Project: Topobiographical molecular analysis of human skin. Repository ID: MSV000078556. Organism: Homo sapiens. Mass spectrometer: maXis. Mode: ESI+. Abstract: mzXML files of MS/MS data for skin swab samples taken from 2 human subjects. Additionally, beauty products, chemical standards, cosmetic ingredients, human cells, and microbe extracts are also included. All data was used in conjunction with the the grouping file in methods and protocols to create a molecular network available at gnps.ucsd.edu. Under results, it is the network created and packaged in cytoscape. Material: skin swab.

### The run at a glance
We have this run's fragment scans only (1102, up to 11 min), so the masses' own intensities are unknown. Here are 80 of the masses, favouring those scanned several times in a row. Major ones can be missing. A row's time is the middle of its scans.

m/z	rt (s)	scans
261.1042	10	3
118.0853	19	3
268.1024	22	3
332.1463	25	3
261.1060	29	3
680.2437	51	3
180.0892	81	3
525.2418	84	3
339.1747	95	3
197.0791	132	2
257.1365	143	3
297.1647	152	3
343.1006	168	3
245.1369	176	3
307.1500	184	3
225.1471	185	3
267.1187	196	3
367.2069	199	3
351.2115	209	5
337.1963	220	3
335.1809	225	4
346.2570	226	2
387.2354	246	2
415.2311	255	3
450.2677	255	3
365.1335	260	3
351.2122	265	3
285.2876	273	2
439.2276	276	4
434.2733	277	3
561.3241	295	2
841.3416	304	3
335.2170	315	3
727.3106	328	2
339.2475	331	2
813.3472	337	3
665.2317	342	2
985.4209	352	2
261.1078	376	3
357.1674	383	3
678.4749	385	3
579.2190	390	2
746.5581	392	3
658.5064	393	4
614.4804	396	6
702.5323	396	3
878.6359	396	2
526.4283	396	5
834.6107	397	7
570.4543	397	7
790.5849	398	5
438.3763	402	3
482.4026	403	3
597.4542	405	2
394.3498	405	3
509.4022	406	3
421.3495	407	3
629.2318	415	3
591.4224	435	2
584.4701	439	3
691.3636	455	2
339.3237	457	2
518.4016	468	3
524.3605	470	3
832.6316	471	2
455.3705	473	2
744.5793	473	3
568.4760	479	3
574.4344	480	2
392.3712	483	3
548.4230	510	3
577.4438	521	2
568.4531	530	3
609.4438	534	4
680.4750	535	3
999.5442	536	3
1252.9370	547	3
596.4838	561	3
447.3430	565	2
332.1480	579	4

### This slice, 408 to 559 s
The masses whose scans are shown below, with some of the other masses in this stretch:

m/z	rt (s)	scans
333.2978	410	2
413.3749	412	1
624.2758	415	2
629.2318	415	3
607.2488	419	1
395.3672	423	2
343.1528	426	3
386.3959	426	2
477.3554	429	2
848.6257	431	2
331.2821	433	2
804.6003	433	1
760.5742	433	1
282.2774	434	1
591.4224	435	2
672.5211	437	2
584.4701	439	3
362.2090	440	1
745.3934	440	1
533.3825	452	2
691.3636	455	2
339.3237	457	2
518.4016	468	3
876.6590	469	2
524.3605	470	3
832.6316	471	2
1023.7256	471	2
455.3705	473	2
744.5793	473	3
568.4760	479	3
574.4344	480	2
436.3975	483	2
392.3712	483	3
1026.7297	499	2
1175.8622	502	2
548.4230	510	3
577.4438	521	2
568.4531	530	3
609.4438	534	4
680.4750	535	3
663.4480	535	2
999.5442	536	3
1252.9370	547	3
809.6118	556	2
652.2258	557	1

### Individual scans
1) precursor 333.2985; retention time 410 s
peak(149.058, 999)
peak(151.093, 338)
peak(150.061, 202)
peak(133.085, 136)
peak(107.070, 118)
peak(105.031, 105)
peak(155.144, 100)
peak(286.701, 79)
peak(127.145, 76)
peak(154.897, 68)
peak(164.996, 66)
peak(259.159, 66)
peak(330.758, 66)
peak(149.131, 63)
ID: The ion is C19H41O4+. A better scan would help confirm this. Much of the strong signal is not assigned to this ion.

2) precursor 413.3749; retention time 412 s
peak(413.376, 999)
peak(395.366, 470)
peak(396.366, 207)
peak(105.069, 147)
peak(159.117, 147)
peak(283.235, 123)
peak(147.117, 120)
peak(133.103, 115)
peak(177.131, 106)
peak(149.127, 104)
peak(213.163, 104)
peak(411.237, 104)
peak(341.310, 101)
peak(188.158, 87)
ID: The ion is C29H49O+. A better scan would help confirm this.

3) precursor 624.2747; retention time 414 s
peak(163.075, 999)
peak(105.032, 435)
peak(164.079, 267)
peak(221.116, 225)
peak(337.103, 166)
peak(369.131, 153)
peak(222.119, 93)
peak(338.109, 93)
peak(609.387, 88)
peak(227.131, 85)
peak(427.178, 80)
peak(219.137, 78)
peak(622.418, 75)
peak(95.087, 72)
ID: Ion C34H42NO10+, likely [M+NH4]+ of C34H38O10; structure open. Class: Benzene and substituted derivatives. A better scan would help confirm this.
Peak assignments: 95.087 C7H11+; 105.032 C7H5O+; 163.075 C10H11O2+; 219.137 C14H19O2+; 221.116 C13H17O3+; 338.109 C12H20NO10+; 369.131 C21H21O6+

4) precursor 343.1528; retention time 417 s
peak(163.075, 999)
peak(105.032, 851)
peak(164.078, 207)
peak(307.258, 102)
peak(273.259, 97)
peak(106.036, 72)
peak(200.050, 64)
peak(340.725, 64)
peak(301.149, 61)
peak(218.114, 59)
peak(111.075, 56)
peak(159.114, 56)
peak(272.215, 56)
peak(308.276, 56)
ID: Tentatively Di(propylene glycol) dibenzoate, CC(COCC(C)OC(=O)c1ccccc1)OC(=O)c1ccccc1 or a related isomer (C20H22O5, [M+H]+). A better scan would help confirm this.
Chance of each structure for C20H22O5 [M+H]+: Di(propylene glycol) dibenzoate, CC(COCC(C)OC(=O)c1ccccc1)OC(=O)c1ccccc1: 0.33; 2-(2-benzoyloxypropoxy)propyl benzoate, CC(COC(=O)c1ccccc1)OCC(C)OC(=O)c1ccccc1: 0.19; 3-(3-benzoyloxypropoxy)propyl benzoate, O=C(OCCCOCCCOC(=O)c1ccccc1)c1ccccc1: 0.10; 3-(2-benzoyloxypropoxy)propyl benzoate, CC(COCCCOC(=O)c1ccccc1)OC(=O)c1ccccc1: 0.03; not listed: 0.35
Peak assignments: 105.032 C7H5O+; 159.114 C12H15+; 163.075 C10H11O2+

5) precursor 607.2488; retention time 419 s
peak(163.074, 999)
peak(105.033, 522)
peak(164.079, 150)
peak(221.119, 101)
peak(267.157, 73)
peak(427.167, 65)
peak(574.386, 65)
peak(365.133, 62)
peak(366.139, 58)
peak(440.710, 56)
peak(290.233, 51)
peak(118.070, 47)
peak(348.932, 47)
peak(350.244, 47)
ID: Elutes with scan 3, and together they fit one molecule, C34H38O10, as [M+NH4]+ there and [M+H]+ here. The ion is then C34H39O10+.
Peak assignments: 105.033 C7H5O+; 163.074 C10H11O2+; 267.157 C15H23O4+; 365.133 C22H21O5+; 427.167 C31H23O2+

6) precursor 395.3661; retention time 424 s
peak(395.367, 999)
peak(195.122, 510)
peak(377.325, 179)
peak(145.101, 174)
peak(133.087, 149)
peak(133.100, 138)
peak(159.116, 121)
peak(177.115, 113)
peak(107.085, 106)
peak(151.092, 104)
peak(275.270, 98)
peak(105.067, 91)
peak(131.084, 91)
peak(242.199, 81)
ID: Ion formula probably C29H47+. A better scan would help confirm this.

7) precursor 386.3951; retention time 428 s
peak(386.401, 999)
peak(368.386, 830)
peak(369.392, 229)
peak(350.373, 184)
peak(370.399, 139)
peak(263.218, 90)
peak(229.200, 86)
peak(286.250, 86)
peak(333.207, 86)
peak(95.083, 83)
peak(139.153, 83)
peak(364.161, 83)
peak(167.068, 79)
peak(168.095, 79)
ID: Ion formula probably C24H52NO2+. A better scan would help confirm this.
Peak assignments: 350.373 C24H48N+ (loss of 2 H2O); 368.386 C24H50NO+ (loss of H2O); 386.401 precursor

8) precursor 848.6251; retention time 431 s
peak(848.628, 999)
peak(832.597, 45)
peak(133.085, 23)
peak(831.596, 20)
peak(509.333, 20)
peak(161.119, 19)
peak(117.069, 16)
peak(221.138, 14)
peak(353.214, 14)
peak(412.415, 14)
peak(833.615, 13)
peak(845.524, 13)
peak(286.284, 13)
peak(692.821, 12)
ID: The ion is C42H90NO15+. Class: Organooxygen compounds. A better scan would help confirm this.
Peak assignments: 117.069 C9H9+; 133.085 C6H13O3+; 221.138 C10H21O5+; 353.214 C16H33O8+; 412.415 C26H54NO2+; 831.596 C42H87O15+ (loss of NH3); 832.597 C41H86NO15+ (loss of CH4); 848.628 precursor

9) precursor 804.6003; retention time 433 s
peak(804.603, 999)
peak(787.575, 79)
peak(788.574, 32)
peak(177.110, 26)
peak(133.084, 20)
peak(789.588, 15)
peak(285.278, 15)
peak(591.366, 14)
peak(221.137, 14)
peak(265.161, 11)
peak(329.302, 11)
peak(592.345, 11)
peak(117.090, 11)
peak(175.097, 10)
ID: Ion formula probably C40H86NO14+. Class: Organooxygen compounds. A better scan would help confirm this.
Peak assignments: 117.090 C6H13O2+; 133.084 C6H13O3+; 177.110 C8H17O4+; 221.137 C10H21O5+; 265.161 C12H25O6+; 285.278 C18H37O2+; 329.302 C20H41O3+; 592.345 C25H54NO14+; 787.575 C40H83O14+ (loss of NH3); 788.574 C39H82NO14+ (loss of CH4); 804.603 precursor

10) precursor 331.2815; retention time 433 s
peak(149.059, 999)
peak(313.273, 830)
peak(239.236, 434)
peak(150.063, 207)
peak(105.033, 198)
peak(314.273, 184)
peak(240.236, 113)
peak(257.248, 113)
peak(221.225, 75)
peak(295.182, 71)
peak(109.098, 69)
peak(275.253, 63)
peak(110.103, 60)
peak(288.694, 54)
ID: The ion is C19H39O4+.

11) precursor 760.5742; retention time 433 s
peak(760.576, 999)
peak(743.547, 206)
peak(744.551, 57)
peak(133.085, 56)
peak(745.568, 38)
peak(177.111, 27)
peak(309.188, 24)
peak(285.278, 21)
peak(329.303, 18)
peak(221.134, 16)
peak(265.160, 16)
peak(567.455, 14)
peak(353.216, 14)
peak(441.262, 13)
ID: Ion formula probably C38H82NO13+.
Chance of each structure for C38H78O13 [M+NH4]+: CCCCCCCCCCCCCCOCCOCCOCCOCCOCCOCCOCCOCCOCCOCCOCCOCCO: 0.38; not listed: 0.62
Peak assignments: 133.085 C6H13O3+; 177.111 C8H17O4+; 221.134 C17H17+; 265.160 C19H21O+; 285.278 C18H37O2+; 309.188 C14H29O7+; 329.303 C20H41O3+; 353.216 C16H33O8+; 743.547 C38H79O13+ (loss of NH3); 760.576 precursor

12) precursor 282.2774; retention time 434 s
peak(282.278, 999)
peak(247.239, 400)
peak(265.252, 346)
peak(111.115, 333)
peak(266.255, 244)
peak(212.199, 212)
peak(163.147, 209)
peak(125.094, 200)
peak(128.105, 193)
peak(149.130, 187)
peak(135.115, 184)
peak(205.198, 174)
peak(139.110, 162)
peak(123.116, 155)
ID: A weak lead: FA 18:1 amide, C18H35NO, [M+H]+. A better scan would help confirm this.
Peak assignments: 111.115 C8H15+; 123.116 C9H15+; 125.094 C8H13O+; 128.105 C7H14NO+; 135.115 C10H15+; 139.110 C9H15O+; 149.130 C11H17+; 212.199 C13H26NO+ (loss of C5H10); 247.239 C18H31+ (loss of H2O + NH3); 265.252 C18H33O+ (loss of NH3); 282.278 precursor

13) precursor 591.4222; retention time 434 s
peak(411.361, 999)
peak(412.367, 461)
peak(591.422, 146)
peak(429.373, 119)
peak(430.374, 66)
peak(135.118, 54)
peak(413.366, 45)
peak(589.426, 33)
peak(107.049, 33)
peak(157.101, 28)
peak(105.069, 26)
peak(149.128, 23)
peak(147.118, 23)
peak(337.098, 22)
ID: Tentatively CCC(CCC(C)C1CCC2C3C(=O)C=C4CC(OC5OC(CO)C(O)C(O)C5O)CCC4(C)C3CCC12C)C(C)C or a related isomer (C35H58O7, [M+H]+). Class: Steroids and steroid derivatives.
Peak assignments: 135.118 C10H15+; 411.361 C29H47O+; 429.373 C29H49O2+; 591.422 precursor

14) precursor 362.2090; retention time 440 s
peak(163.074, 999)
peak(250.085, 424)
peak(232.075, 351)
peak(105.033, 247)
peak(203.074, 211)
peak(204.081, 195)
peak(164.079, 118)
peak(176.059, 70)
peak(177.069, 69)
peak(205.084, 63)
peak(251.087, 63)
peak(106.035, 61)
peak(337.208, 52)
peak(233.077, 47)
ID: [M+H]+ of C24H27NO2, probably Octocrylene, CCCCC(CC)COC(=O)C(C#N)=C(c1ccccc1)c1ccccc1. Class: Benzene and substituted derivatives.
Chance of each structure for C24H27NO2 [M+H]+: Octocrylene, CCCCC(CC)COC(=O)C(C#N)=C(c1ccccc1)c1ccccc1: 0.78; octan-2-yl 2-cyano-3,3-diphenylprop-2-enoate, CCCCCCC(C)OC(=O)C(C#N)=C(c1ccccc1)c1ccccc1: 0.07; octyl 2-cyano-3,3-diphenylprop-2-enoate, CCCCCCCCOC(=O)C(C#N)=C(c1ccccc1)c1ccccc1: 0.05; not listed: 0.10
Peak assignments: 105.033 C7H5O+; 163.074 C10H11O2+; 177.069 C14H9+; 204.081 C15H10N+ (piece *C(C#N)=C(c1ccccc1)c1ccccc1); 232.075 C16H10NO+ (piece *C(=O)C(C#N)=C(c1ccccc1)c1ccccc1); 250.085 C16H12NO2+ (piece *OC(=O)C(C#N)=C(c1ccccc1)c1ccccc1)

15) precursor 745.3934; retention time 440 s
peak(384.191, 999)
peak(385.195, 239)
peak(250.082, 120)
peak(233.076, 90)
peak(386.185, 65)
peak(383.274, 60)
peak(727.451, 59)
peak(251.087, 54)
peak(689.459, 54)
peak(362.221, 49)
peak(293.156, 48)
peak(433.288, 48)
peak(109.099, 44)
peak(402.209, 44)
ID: Comes out with scan 14, and the two masses fit one molecule, C24H27NO2, as [M+H]+ there and [2M+Na]+ here. That would make the ion C48H54N2NaO4+.
Peak assignments: 233.076 C11H14NaO4+; 383.274 C29H35+

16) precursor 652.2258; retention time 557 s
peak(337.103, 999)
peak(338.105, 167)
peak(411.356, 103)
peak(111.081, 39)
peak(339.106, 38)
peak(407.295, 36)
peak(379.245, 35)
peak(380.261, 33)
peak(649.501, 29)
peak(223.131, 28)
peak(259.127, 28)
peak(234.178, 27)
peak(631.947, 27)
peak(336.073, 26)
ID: Ion formula probably C36H36NaO10+. What was isolated is the M+1 isotope of that ion.

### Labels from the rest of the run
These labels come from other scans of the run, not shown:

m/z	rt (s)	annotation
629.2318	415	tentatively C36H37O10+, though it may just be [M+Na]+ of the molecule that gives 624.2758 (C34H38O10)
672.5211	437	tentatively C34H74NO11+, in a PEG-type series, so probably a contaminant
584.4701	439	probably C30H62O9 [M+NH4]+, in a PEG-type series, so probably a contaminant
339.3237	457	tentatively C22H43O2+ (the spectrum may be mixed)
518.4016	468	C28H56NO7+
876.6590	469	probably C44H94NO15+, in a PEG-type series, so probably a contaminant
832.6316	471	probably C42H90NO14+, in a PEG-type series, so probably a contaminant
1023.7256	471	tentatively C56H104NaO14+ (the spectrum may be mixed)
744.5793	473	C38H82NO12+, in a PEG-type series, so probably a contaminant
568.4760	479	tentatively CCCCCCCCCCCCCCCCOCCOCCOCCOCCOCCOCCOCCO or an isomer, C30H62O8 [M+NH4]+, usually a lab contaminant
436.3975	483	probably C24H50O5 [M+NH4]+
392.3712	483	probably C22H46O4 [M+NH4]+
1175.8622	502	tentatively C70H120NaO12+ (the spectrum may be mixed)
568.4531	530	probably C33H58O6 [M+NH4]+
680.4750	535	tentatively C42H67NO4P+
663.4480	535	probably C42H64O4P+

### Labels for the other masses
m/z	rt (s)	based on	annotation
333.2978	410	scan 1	probably C19H41O4+ (the spectrum may be mixed), in a PEG-type series, so probably a contaminant
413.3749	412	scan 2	probably C29H49O+
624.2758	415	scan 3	probably C34H38O10 [M+NH4]+
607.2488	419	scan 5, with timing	probably [M+H]+ of the molecule that gives 624.2758 (C34H38O10)
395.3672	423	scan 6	tentatively C29H47+
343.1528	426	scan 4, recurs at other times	tentatively Di(propylene glycol) dibenzoate or an isomer, C20H22O5 [M+H]+, usually a lab contaminant (perhaps background, or a peak's tail)
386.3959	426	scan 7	tentatively C24H52NO2+
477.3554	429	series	probably an ethoxylated polymer, one of a series with steps of C2H4O
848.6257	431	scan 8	probably C42H90NO15+
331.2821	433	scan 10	probably C19H39O4+
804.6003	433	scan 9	tentatively C40H86NO14+
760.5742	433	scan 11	tentatively C38H82NO13+
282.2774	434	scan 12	tentatively FA 18:1 amide, C18H35NO [M+H]+, usually a lab contaminant
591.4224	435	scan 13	tentatively CCC(CCC(C)C1CCC2C3C(=O)C=C4CC(OC5OC(CO)C(O)C(O)C5O)CCC4(C)C3CCC12C)C(C)C or an isomer, C35H58O7 [M+H]+
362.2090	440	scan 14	likely Octocrylene, C24H27NO2 [M+H]+, usually a lab contaminant
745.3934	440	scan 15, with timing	probably [2M+Na]+ of the molecule that gives 362.2090 (likely Octocrylene), usually a lab contaminant
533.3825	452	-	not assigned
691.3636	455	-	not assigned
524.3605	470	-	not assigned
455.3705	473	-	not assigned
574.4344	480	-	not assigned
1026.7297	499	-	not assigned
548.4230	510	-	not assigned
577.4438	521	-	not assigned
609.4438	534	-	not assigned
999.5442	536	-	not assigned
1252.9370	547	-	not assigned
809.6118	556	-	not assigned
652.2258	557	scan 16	perhaps an isotope peak of C36H36NaO10+

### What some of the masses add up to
- At 415 s, 2 masses probably come from one molecule, C34H38O10: 624.2758 [M+NH4]+ and 607.2488 [M+H]+.
- At 440 s, 2 masses probably come from one molecule, likely Octocrylene (C24H27NO2), usually a lab contaminant: 362.2090 [M+H]+ and 745.3934 [2M+Na]+.